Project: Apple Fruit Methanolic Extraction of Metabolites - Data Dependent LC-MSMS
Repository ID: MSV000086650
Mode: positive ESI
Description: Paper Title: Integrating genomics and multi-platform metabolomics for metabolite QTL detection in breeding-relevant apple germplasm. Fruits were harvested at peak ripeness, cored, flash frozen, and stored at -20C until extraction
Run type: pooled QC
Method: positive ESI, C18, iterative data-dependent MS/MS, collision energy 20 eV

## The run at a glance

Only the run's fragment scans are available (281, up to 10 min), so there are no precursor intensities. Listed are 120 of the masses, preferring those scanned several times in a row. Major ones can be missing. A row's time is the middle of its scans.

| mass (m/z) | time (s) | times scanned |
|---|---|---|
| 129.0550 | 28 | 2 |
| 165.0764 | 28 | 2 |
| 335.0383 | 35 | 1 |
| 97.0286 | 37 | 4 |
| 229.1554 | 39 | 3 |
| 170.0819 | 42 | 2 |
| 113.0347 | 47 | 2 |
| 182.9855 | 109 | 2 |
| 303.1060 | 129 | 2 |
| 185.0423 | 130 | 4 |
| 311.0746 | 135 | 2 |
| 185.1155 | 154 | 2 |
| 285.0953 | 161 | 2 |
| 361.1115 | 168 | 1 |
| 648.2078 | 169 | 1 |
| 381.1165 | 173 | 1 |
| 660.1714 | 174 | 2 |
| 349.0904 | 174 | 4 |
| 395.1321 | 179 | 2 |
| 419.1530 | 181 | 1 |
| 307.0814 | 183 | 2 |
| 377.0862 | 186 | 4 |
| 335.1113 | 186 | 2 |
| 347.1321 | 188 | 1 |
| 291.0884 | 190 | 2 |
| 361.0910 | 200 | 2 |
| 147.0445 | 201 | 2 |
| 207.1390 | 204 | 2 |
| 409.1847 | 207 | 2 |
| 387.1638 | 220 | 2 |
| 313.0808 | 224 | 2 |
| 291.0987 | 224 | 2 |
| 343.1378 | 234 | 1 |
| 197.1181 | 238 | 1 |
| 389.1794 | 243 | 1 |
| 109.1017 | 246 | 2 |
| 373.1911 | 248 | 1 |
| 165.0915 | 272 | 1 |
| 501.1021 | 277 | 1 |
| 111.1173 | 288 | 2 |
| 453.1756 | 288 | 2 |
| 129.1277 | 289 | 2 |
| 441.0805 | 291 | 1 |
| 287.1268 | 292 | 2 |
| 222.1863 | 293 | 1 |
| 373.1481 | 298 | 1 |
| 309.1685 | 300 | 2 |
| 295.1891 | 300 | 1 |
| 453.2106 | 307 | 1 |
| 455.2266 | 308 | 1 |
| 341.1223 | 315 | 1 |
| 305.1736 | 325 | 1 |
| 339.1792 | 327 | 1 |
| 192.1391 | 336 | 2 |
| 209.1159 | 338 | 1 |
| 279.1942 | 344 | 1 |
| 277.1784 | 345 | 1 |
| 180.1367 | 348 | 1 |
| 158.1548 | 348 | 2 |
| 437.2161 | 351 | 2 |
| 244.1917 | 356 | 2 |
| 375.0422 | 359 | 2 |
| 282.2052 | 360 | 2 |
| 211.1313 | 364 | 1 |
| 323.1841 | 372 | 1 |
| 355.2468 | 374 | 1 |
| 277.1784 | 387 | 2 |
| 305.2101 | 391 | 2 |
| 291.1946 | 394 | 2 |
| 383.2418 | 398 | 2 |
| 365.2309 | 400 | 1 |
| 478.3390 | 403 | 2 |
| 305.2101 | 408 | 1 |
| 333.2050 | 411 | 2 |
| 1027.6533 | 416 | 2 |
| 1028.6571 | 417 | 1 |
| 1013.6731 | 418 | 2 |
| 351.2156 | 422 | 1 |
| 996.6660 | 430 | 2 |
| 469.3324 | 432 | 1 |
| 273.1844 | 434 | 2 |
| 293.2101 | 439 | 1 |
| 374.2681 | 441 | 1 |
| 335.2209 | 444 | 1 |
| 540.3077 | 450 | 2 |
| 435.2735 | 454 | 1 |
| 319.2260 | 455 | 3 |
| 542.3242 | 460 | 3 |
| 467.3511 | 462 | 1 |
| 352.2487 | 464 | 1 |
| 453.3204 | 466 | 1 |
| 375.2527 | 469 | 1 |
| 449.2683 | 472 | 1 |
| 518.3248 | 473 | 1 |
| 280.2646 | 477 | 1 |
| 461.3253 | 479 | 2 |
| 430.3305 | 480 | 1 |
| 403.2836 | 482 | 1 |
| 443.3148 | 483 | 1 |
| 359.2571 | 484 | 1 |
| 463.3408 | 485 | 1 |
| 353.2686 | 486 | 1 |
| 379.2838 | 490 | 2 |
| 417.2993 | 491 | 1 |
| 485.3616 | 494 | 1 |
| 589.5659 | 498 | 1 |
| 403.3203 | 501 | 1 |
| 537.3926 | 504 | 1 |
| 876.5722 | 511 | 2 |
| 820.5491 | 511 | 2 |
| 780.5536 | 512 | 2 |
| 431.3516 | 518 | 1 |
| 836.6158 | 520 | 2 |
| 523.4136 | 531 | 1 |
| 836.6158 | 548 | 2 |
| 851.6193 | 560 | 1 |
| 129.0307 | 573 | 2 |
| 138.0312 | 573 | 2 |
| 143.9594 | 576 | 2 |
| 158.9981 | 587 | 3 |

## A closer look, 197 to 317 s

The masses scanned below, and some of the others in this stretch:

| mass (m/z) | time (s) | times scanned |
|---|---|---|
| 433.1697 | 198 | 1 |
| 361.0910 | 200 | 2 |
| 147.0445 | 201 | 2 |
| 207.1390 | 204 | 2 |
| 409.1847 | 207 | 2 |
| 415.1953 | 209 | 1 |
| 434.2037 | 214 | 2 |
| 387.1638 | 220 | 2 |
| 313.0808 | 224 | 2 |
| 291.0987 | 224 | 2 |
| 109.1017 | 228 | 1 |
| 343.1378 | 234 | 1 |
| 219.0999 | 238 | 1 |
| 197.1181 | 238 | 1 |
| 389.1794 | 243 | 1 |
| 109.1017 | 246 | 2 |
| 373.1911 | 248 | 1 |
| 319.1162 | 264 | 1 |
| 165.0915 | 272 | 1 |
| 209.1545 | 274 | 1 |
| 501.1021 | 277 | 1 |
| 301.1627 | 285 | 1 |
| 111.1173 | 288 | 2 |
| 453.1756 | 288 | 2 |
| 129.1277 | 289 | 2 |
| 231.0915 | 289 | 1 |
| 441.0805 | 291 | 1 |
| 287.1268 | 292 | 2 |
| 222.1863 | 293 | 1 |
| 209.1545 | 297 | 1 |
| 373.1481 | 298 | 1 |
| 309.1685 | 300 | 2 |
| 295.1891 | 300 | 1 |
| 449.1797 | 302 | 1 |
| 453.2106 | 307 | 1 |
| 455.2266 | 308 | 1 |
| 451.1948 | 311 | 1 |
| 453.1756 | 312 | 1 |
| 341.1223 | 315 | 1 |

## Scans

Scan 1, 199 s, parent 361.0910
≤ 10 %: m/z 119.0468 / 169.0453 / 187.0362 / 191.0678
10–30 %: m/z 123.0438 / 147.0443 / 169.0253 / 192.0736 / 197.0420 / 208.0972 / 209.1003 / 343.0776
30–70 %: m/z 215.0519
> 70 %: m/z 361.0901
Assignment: Tentatively O=C(C=Cc1ccc(O)cc1)OC1CC(O)(C(=O)O)CC(O)C1O or a related isomer (C16H18O8, [M+Na]+).

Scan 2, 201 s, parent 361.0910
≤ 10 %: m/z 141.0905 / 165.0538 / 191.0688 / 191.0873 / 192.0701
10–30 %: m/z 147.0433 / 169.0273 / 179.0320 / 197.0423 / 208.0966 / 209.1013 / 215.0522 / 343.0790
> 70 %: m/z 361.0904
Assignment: Tentatively O=C(C=Cc1ccc(O)cc1)OC1CC(O)(C(=O)O)CC(O)C1O or a related isomer (C16H18O8, [M+Na]+).
Ranked candidates for C16H18O8 [M+Na]+:
- O=C(C=Cc1ccc(O)cc1)OC1CC(O)(C(=O)O)CC(O)C1O (0.29)
- 4-P-Coumaroylquinic acid, O=C(C=Cc1ccc(O)cc1)OC1C(O)CC(O)(C(=O)O)CC1O (0.03)
- none of these (0.68)
Assigned peaks:
- 141.0905 = C8H13O2+
- 169.0273 = C9H6NaO2+
- 179.0320 = C7H8NaO4+
- 191.0688 = C9H12NaO3+
- 197.0423 = C7H10NaO5+
- 215.0522 = C7H12NaO6+
- 343.0790 = C16H16NaO7+ (loss of H2O)
- 361.0904 = C16H18NaO8+ precursor

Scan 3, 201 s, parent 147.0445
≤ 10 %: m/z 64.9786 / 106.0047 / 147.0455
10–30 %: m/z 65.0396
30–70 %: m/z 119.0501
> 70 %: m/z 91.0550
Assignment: Composition C9H7O2+; not identified further. May be an in-source fragment.
Assigned peaks:
- 65.0396 = C5H5+ (loss of C4H2O2)
- 91.0550 = C7H7+ (loss of C2O2)
- 119.0501 = C8H7O+ (loss of CO)
- 147.0455 = C9H7O2+ precursor

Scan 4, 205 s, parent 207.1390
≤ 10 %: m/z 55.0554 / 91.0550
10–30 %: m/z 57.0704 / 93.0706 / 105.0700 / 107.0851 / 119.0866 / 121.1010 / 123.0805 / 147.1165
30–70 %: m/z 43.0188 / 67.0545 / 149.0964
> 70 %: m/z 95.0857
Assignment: Composition C13H19O2+; not identified further.
Assigned peaks:
- 43.0188 = C2H3O+
- 57.0704 = C4H9+
- 67.0545 = C5H7+
- 91.0550 = C7H7+
- 93.0706 = C7H9+
- 95.0857 = C7H11+
- 105.0700 = C8H9+
- 107.0851 = C8H11+
- 119.0866 = C9H11+ (loss of C4H8O2)
- 121.1010 = C9H13+ (loss of C4H6O2)
- 123.0805 = C8H11O+ (loss of C5H8O)
- 147.1165 = C11H15+ (loss of C2H4O2)
- 149.0964 = C10H13O+ (loss of C3H6O)

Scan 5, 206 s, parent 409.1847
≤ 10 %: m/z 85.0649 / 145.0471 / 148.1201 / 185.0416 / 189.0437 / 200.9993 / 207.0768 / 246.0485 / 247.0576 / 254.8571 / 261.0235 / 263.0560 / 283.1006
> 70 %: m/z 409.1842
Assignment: Not annotated.

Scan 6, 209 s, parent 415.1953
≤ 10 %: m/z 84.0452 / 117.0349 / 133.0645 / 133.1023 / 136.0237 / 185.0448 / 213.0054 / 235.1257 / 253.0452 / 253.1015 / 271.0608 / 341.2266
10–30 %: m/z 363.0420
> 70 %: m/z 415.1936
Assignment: Small ions: 133.1023 C10H13+, 84.0452 C4H6NO+. Often a marker: 84.0452 (glutamate or glutamine fragment); isomers are possible.

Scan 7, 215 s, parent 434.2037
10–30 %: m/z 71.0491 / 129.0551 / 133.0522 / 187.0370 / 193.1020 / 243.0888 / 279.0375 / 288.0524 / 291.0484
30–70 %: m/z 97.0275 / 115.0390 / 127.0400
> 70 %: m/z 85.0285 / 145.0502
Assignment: Composition C19H32NO10+; not identified further.
Assigned peaks:
- 71.0491 = C4H7O+
- 85.0285 = C4H5O2+
- 115.0390 = C5H7O3+
- 127.0400 = C6H7O3+
- 129.0551 = C6H9O3+
- 145.0502 = C6H9O4+
- 193.1020 = C15H13+

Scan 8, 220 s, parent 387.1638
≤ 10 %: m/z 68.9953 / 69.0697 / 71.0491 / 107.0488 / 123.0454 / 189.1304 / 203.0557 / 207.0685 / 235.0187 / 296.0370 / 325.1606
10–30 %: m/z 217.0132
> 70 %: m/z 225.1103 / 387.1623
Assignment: Likely formula C16H28O9 ([M+Na]+, ion C16H28NaO9+).
Assigned peaks:
- 68.9953 = CH2NaO2+
- 69.0697 = C5H9+
- 71.0491 = C4H7O+
- 203.0557 = C8H11O6+
- 225.1103 = C10H18NaO4+
- 387.1623 = C16H28NaO9+ precursor

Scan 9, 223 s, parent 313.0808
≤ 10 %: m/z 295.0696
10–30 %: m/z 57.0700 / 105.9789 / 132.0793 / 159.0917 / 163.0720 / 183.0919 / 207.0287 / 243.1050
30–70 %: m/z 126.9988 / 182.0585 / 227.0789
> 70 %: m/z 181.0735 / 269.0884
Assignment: [M+Na]+ of C14H14N2O5; probably Malonyltryptophan, O=C(O)CC(=O)NC(Cc1c[nH]c2ccccc12)C(=O)O or a near isomer. This scan alone may not settle the call.
Ranked candidates for C14H14N2O5 [M+Na]+:
- Malonyltryptophan, O=C(O)CC(=O)NC(Cc1c[nH]c2ccccc12)C(=O)O (0.19)
- none of these (0.81)
Assigned peaks:
- 57.0700 = C4H9+
- 159.0917 = C10H11N2+
- 181.0735 = C10H10N2Na+
- 182.0585 = C10H9NNaO+
- 183.0919 = C12H11N2+
- 207.0287 = C10H7O5+
- 227.0789 = C11H12N2NaO2+ (loss of C3H2O3)
- 295.0696 = C14H12N2NaO4+ (loss of H2O)

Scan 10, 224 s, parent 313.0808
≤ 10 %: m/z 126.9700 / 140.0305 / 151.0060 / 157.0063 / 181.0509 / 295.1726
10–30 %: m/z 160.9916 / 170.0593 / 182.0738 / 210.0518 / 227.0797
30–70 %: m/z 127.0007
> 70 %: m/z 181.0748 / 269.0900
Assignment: [M+Na]+ of C14H14N2O5; probably Malonyltryptophan, O=C(O)CC(=O)NC(Cc1c[nH]c2ccccc12)C(=O)O or a near isomer. Likely class: Carboxylic acids and derivatives.
Ranked candidates for C14H14N2O5 [M+Na]+:
- Malonyltryptophan, O=C(O)CC(=O)NC(Cc1c[nH]c2ccccc12)C(=O)O (0.21)
- none of these (0.79)
Assigned peaks:
- 127.0007 = C3H4NaO4+
- 181.0509 = C9H9O4+
- 181.0748 = C10H10N2Na+
- 182.0738 = C13H10O+•
- 210.0518 = C11H9NNaO2+
- 227.0797 = C11H12N2NaO2+ (loss of C3H2O3)
- 269.0900 = C13H14N2NaO3+ (loss of CO2)

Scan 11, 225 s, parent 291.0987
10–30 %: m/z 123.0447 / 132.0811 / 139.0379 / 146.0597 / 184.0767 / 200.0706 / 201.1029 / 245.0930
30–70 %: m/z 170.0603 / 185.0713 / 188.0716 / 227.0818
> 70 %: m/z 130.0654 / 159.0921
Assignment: Appears at about the same time as scan 9, and the two masses fit one molecule, C14H14N2O5, as [M+Na]+ there and [M+H]+ here. [M+H]+ of C14H14N2O5: Malonyltryptophan, O=C(O)CC(=O)NC(Cc1c[nH]c2ccccc12)C(=O)O, or an isomer much like it.
Ranked candidates for C14H14N2O5 [M+H]+:
- Malonyltryptophan, O=C(O)CC(=O)NC(Cc1c[nH]c2ccccc12)C(=O)O (0.45)
- none of these (0.55)
Assigned peaks:
- 123.0447 = C7H7O2+
- 130.0654 = C9H8N+
- 132.0811 = C9H10N+
- 146.0597 = C9H8NO+
- 159.0921 = C10H11N2+
- 170.0603 = C11H8NO+
- 184.0767 = C12H10NO+
- 185.0713 = C11H9N2O+
- 188.0716 = C11H10NO2+
- 200.0706 = C12H10NO2+ (loss of C2H5NO3)
- 201.1029 = C12H13N2O+ (loss of C2H2O4)
- 227.0818 = C13H11N2O2+ (loss of CH2O2 + H2O)
- 245.0930 = C13H13N2O3+ (loss of CH2O2)

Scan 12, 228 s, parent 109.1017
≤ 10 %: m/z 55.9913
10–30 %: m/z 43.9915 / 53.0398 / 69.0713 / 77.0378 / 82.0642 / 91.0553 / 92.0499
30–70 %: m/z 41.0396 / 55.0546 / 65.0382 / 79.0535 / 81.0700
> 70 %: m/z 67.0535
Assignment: Tentative composition C8H13+. The call may need more than this one scan.
Assigned peaks:
- 41.0396 = C3H5+ (loss of C5H8)
- 55.0546 = C4H7+ (loss of C4H6)
- 65.0382 = C5H5+ (loss of C3H8)
- 67.0535 = C5H7+ (loss of C3H6)
- 79.0535 = C6H7+ (loss of C2H6)
- 81.0700 = C6H9+ (loss of C2H4)

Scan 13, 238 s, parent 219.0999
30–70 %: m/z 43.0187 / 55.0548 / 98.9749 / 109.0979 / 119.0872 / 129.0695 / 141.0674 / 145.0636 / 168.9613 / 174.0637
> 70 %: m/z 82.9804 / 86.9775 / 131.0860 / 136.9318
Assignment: Composition C11H16NaO3+; not identified further. This ion alone may not settle the call.

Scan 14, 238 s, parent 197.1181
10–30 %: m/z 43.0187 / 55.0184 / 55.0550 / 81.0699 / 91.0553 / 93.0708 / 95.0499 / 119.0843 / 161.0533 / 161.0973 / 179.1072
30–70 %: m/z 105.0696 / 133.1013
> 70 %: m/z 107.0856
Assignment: Likely Loliolide, CC1(C)CC(O)CC2(C)OC(=O)C=C12 (C11H16O3, [M+H]+).
Ranked candidates for C11H16O3 [M+H]+:
- Loliolide, CC1(C)CC(O)CC2(C)OC(=O)C=C12 (0.70)
- 9-ethyl-8-hydroxy-4-oxatricyclo[5.2.1.02,6]decan-3-one, CCC1C(O)C2CC1C1C(=O)OCC21 (0.05)
- 8-ethyl-9-hydroxy-4-oxatricyclo[5.2.1.02,6]decan-3-one, CCC1C(O)C2CC1C1COC(=O)C21 (0.04)
- 8-hydroxy-5,5-dimethyl-4-oxatricyclo[5.2.1.02,6]decan-3-one, CC1(C)OC(=O)C2C3CC(O)C(C3)C21 (0.04)
- none of these (0.17)
Assigned peaks:
- 43.0187 = C2H3O+
- 55.0184 = C3H3O+
- 55.0550 = C4H7+
- 81.0699 = C6H9+
- 91.0553 = C7H7+
- 93.0708 = C7H9+
- 95.0499 = C6H7O+
- 105.0696 = C8H9+ (loss of C3H8O3)
- 107.0856 = C8H11+ (loss of C3H6O3)
- 133.1013 = C10H13+ (loss of CH2O2 + H2O)
- 161.0973 = C11H13O+ (loss of 2 H2O)
- 179.1072 = C11H15O2+ (loss of H2O)

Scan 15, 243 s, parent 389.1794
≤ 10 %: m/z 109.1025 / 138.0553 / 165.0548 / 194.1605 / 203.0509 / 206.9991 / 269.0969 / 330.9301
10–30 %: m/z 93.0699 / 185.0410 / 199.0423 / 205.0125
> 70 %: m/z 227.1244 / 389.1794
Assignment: Mass differences fit C6H10O5 to 227.1244. Small ions: 93.0699 C7H9+.

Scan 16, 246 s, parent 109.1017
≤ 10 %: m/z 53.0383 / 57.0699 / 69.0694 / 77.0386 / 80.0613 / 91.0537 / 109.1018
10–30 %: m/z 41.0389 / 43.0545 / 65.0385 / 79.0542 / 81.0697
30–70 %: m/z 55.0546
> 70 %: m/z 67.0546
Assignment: Composition C8H13+; not identified further.
Assigned peaks:
- 41.0389 = C3H5+ (loss of C5H8)
- 43.0545 = C3H7+ (loss of C5H6)
- 53.0383 = C4H5+ (loss of C4H8)
- 55.0546 = C4H7+ (loss of C4H6)
- 65.0385 = C5H5+ (loss of C3H8)
- 67.0546 = C5H7+ (loss of C3H6)
- 69.0694 = C5H9+ (loss of C3H4)
- 79.0542 = C6H7+ (loss of C2H6)
- 81.0697 = C6H9+ (loss of C2H4)
- 109.1018 = C8H13+ precursor

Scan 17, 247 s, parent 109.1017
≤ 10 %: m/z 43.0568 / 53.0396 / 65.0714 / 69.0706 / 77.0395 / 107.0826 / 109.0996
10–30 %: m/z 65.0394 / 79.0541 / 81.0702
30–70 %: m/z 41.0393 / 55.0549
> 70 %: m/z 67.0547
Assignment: Composition C8H13+; not identified further.
Assigned peaks:
- 41.0393 = C3H5+ (loss of C5H8)
- 53.0396 = C4H5+ (loss of C4H8)
- 55.0549 = C4H7+ (loss of C4H6)
- 65.0394 = C5H5+ (loss of C3H8)
- 67.0547 = C5H7+ (loss of C3H6)
- 69.0706 = C5H9+ (loss of C3H4)
- 79.0541 = C6H7+ (loss of C2H6)
- 81.0702 = C6H9+ (loss of C2H4)

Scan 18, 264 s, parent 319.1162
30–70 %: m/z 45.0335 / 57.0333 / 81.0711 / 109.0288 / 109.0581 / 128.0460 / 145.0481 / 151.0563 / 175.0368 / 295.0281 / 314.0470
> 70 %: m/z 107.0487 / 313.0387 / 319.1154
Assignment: Tentative composition C15H20NaO6+.

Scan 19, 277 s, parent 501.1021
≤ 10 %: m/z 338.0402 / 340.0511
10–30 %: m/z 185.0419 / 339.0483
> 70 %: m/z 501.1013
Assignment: Tentatively Isorhamnetin-3-O-glucoside, COc1cc(-c2oc3cc(O)cc(O)c3c(=O)c2OC2OC(CO)C(O)C(O)C2O)ccc1O or a related isomer (C22H22O12, [M+Na]+).
Assigned peaks:
- 185.0419 = C6H10NaO5+
- 338.0402 = C16H11NaO7+•
- 339.0483 = C16H12NaO7+
- 501.1013 = C22H22NaO12+ precursor

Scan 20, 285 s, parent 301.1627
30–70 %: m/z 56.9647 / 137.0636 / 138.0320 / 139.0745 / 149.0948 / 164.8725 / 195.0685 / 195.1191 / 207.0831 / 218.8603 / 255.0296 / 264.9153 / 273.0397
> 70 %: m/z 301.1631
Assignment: No confident match or formula.

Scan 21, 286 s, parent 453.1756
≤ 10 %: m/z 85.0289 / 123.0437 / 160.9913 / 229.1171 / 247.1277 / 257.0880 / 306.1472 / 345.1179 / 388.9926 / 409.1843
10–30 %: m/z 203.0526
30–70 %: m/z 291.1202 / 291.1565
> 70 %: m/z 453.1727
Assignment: Likely formula C20H30O10 ([M+Na]+, ion C20H30NaO10+).
Ranked candidates for C20H30O10 [M+Na]+:
- CC(C=CC(=O)O)=CC=CCC(OC1OC(CO)C(O)C(O)C1O)C(C)CC(=O)O (0.10)
- none of these (0.90)
Assigned peaks:
- 85.0289 = C4H5O2+
- 123.0437 = C7H7O2+
- 203.0526 = C6H12NaO6+
- 257.0880 = C8H17O9+
- 291.1202 = C14H20NaO5+
- 291.1565 = C15H24NaO4+
- 409.1843 = C19H30NaO8+ (loss of CO2)
- 453.1727 = C20H30NaO10+ precursor

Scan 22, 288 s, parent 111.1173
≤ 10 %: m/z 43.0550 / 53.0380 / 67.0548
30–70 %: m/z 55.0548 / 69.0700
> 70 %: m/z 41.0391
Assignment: Composition C8H15+; not identified further.
Assigned peaks:
- 41.0391 = C3H5+ (loss of C5H10)
- 55.0548 = C4H7+ (loss of C4H8)
- 69.0700 = C5H9+ (loss of C3H6)

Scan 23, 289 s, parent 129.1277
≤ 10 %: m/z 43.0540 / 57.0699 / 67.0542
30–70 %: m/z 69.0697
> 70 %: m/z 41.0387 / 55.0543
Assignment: Likely formula C8H16O ([M+H]+, ion C8H17O+).
Ranked candidates for C8H16O [M+H]+:
- Octanal, CCCCCCCC=O (0.07)
- 2-Ethylhexanal, CCCCC(C=O)CC (0.06)
- none of these (0.87)
Assigned peaks:
- 41.0387 = C3H5+ (loss of C5H12O)
- 43.0540 = C3H7+ (loss of C5H10O)
- 55.0543 = C4H7+ (loss of C4H10O)
- 57.0699 = C4H9+ (loss of C4H8O)
- 67.0542 = C5H7+
- 69.0697 = C5H9+ (loss of C3H8O)

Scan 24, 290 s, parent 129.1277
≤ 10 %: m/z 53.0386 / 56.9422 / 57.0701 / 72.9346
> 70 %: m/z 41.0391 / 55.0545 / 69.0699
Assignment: Likely formula C8H16O ([M+H]+, ion C8H17O+).
Ranked candidates for C8H16O [M+H]+:
- Octanal, CCCCCCCC=O (0.07)
- 2-Ethylhexanal, CCCCC(C=O)CC (0.06)
- none of these (0.87)
Assigned peaks:
- 41.0391 = C3H5+ (loss of C5H12O)
- 53.0386 = C4H5+
- 55.0545 = C4H7+ (loss of C4H10O)
- 57.0701 = C4H9+ (loss of C4H8O)
- 69.0699 = C5H9+ (loss of C3H8O)

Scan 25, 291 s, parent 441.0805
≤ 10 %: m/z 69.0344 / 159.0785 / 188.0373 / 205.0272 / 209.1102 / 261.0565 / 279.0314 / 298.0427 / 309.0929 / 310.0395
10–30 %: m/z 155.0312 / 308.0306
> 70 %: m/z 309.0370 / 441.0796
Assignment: Likely formula C20H18O10 ([M+Na]+, ion C20H18NaO10+).
Ranked candidates for C20H18O10 [M+Na]+:
- Kaempferol-3-O-arabinoside, O=c1c(OC2OCC(O)C(O)C2O)c(-c2ccc(O)cc2)oc2cc(O)cc(O)c12 (0.06)
- Juglanin, O=c1c(OC2OC(CO)C(O)C2O)c(-c2ccc(O)cc2)oc2cc(O)cc(O)c12 (0.06)
- none of these (0.88)
Assigned peaks:
- 69.0344 = C4H5O+
- 155.0312 = C5H8NaO4+
- 159.0785 = C9H12NaO+
- 309.0370 = C15H10NaO6+
- 441.0796 = C20H18NaO10+ precursor

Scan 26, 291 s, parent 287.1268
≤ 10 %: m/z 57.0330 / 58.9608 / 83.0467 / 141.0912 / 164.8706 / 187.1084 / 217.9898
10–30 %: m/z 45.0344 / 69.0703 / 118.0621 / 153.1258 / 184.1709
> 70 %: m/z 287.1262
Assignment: Tentative composition C15H20NaO4+.
Assigned peaks:
- 45.0344 = C2H5O+
- 57.0330 = C3H5O+
- 69.0703 = C5H9+
- 83.0467 = C3H8NaO+
- 141.0912 = C8H13O2+
- 287.1262 = C15H20NaO4+ precursor

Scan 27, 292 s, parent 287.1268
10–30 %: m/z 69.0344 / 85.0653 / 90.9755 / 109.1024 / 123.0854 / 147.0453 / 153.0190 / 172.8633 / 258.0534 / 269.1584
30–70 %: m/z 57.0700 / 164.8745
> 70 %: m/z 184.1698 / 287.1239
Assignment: Small ions: 109.1024 C8H13+, 85.0653 C5H9O+, 69.0344 C4H5O+, 57.0700 C4H9+.

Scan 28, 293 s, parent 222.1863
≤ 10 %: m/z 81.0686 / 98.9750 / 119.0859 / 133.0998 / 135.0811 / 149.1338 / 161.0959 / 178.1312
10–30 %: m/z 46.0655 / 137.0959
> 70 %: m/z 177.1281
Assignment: Likely formula C14H23NO ([M+H]+, ion C14H24NO+).
Ranked candidates for C14H23NO [M+H]+:
- 2-tert-butyl-6-[(dimethylamino)methyl]-4-methylphenol, Cc1cc(CN(C)C)c(O)c(C(C)(C)C)c1 (0.13)
- 4-tert-butyl-2-[(dimethylamino)methyl]-6-methylphenol, Cc1cc(C(C)(C)C)cc(CN(C)C)c1O (0.03)
- none of these (0.84)
Assigned peaks:
- 46.0655 = C2H8N+
- 119.0859 = C9H11+
- 135.0811 = C9H11O+ (loss of C5H13N)
- 137.0959 = C9H13O+ (loss of C5H11N)
- 149.1338 = C11H17+ (loss of C3H7NO)
- 177.1281 = C12H17O+ (loss of C2H7N)

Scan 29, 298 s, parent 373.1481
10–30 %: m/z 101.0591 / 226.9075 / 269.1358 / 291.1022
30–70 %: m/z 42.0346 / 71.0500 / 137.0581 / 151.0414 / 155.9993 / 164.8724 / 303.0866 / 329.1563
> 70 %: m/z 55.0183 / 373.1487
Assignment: Mass differences fit CO2 to 329.1563. Small ions: 71.0500 C4H7O+, 55.0183 C3H3O+, 42.0346 C2H4N+.

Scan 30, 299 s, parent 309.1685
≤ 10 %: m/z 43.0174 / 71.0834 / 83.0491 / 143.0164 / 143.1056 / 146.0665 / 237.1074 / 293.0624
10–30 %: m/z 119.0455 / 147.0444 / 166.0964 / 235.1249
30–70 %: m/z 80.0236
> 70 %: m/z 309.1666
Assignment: Small ions: 80.0236 C3H2N3+, 43.0174 C2H3O+.

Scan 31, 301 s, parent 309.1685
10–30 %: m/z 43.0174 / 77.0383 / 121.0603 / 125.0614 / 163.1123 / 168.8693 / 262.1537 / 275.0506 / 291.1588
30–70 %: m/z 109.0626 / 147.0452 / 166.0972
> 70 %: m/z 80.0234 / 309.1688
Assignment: Tentative composition C15H26NaO5+.
Assigned peaks:
- 43.0174 = C2H3O+
- 77.0383 = C6H5+
- 109.0626 = C5H10NaO+
- 147.0452 = C9H7O2+
- 163.1123 = C11H15O+
- 291.1588 = C15H24NaO4+ (loss of H2O)
- 309.1688 = C15H26NaO5+ precursor

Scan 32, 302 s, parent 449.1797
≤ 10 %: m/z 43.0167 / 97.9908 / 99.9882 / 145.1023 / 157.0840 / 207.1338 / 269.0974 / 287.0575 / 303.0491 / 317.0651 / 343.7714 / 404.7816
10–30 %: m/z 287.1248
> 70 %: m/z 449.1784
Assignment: Tentative composition C21H30NaO9+.
Assigned peaks:
- 145.1023 = C11H13+
- 157.0840 = C6H14NaO3+
- 287.1248 = C15H20NaO4+
- 303.0491 = C13H12NaO7+
- 317.0651 = C14H14NaO7+
- 449.1784 = C21H30NaO9+ precursor

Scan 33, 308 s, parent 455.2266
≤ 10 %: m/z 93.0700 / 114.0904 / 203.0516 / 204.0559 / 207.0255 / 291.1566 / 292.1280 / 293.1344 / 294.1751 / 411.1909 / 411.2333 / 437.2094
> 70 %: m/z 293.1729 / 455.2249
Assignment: Tentative composition C21H36NaO9+.
Assigned peaks:
- 291.1566 = C15H24NaO4+
- 293.1729 = C15H26NaO4+
- 455.2249 = C21H36NaO9+ precursor

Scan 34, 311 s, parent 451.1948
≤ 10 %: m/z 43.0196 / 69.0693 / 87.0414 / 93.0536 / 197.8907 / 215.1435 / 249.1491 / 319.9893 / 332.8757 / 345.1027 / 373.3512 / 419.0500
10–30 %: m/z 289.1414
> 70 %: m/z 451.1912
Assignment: Mass differences fit C6H10O5 to 289.1414. Small ions: 69.0693 C5H9+.

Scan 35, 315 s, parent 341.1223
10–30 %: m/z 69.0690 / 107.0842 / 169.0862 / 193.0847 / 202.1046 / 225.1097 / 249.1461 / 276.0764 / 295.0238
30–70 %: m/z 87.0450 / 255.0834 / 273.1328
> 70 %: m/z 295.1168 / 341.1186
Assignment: Tentative formulas, best first: C14H22NaO8+ 0.35. Mass differences fit CH2O2 to 295.1168. Small ions: 87.0450 C4H7O2+.

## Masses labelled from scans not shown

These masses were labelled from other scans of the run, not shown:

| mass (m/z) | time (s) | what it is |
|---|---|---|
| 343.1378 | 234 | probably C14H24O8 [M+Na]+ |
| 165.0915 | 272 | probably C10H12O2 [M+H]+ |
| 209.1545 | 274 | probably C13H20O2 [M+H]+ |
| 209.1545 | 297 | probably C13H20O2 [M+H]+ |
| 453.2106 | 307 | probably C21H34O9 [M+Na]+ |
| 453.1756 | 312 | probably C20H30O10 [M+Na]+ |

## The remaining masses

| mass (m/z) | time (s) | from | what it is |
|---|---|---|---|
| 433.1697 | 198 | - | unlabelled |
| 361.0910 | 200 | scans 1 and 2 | tentatively O=C(C=Cc1ccc(O)cc1)OC1CC(O)(C(=O)O)CC(O)C1O or an isomer, C16H18O8 [M+Na]+ |
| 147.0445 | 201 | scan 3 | C9H7O2+ |
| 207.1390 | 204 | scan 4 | C13H19O2+ |
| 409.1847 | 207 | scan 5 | unlabelled |
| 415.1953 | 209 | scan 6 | unlabelled |
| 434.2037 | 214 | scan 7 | C19H32NO10+ |
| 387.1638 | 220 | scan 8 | probably C16H28O9 [M+Na]+ |
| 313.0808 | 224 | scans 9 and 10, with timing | probably [M+Na]+ of the molecule that gives 291.0987 (Malonyltryptophan or an isomer) |
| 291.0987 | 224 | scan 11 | Malonyltryptophan or an isomer, C14H14N2O5 [M+H]+ |
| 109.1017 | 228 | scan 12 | tentatively C8H13+ |
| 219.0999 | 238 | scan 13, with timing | probably [M+Na]+ of the molecule that gives 197.1181 (likely Loliolide) |
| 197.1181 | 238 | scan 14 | likely Loliolide, C11H16O3 [M+H]+ |
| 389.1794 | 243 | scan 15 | unlabelled |
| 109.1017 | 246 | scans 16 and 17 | C8H13+ |
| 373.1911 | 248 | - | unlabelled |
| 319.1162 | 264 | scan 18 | tentatively C15H20NaO6+ |
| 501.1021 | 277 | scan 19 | tentatively Isorhamnetin-3-O-glucoside or an isomer, C22H22O12 [M+Na]+ |
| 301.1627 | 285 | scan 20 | unlabelled |
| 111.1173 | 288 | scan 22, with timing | probably [M+H-H2O]+ of the molecule that gives 129.1277 (C8H16O) |
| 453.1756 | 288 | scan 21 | probably C20H30O10 [M+Na]+ |
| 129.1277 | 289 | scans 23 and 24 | probably C8H16O [M+H]+ |
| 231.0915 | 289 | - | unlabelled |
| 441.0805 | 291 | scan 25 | probably C20H18O10 [M+Na]+ |
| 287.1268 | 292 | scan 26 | tentatively C15H20NaO4+ |
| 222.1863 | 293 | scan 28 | probably C14H23NO [M+H]+ |
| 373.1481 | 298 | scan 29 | unlabelled |
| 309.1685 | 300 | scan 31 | tentatively C15H26NaO5+ |
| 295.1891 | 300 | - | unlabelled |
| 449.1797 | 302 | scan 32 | tentatively C21H30NaO9+ |
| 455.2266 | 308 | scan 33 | tentatively C21H36NaO9+ |
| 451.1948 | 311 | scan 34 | unlabelled |
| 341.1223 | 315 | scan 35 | unlabelled |

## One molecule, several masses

- At 224 s, 2 masses probably come from one molecule, Malonyltryptophan or an isomer (C14H14N2O5): 291.0987 [M+H]+ and 313.0808 [M+Na]+.
- At 238 s, 2 masses probably come from one molecule, likely Loliolide (C11H16O3): 197.1181 [M+H]+ and 219.0999 [M+Na]+.
- At 289 s, 2 masses probably come from one molecule, C8H16O: 129.1277 [M+H]+ and 111.1173 [M+H-H2O]+.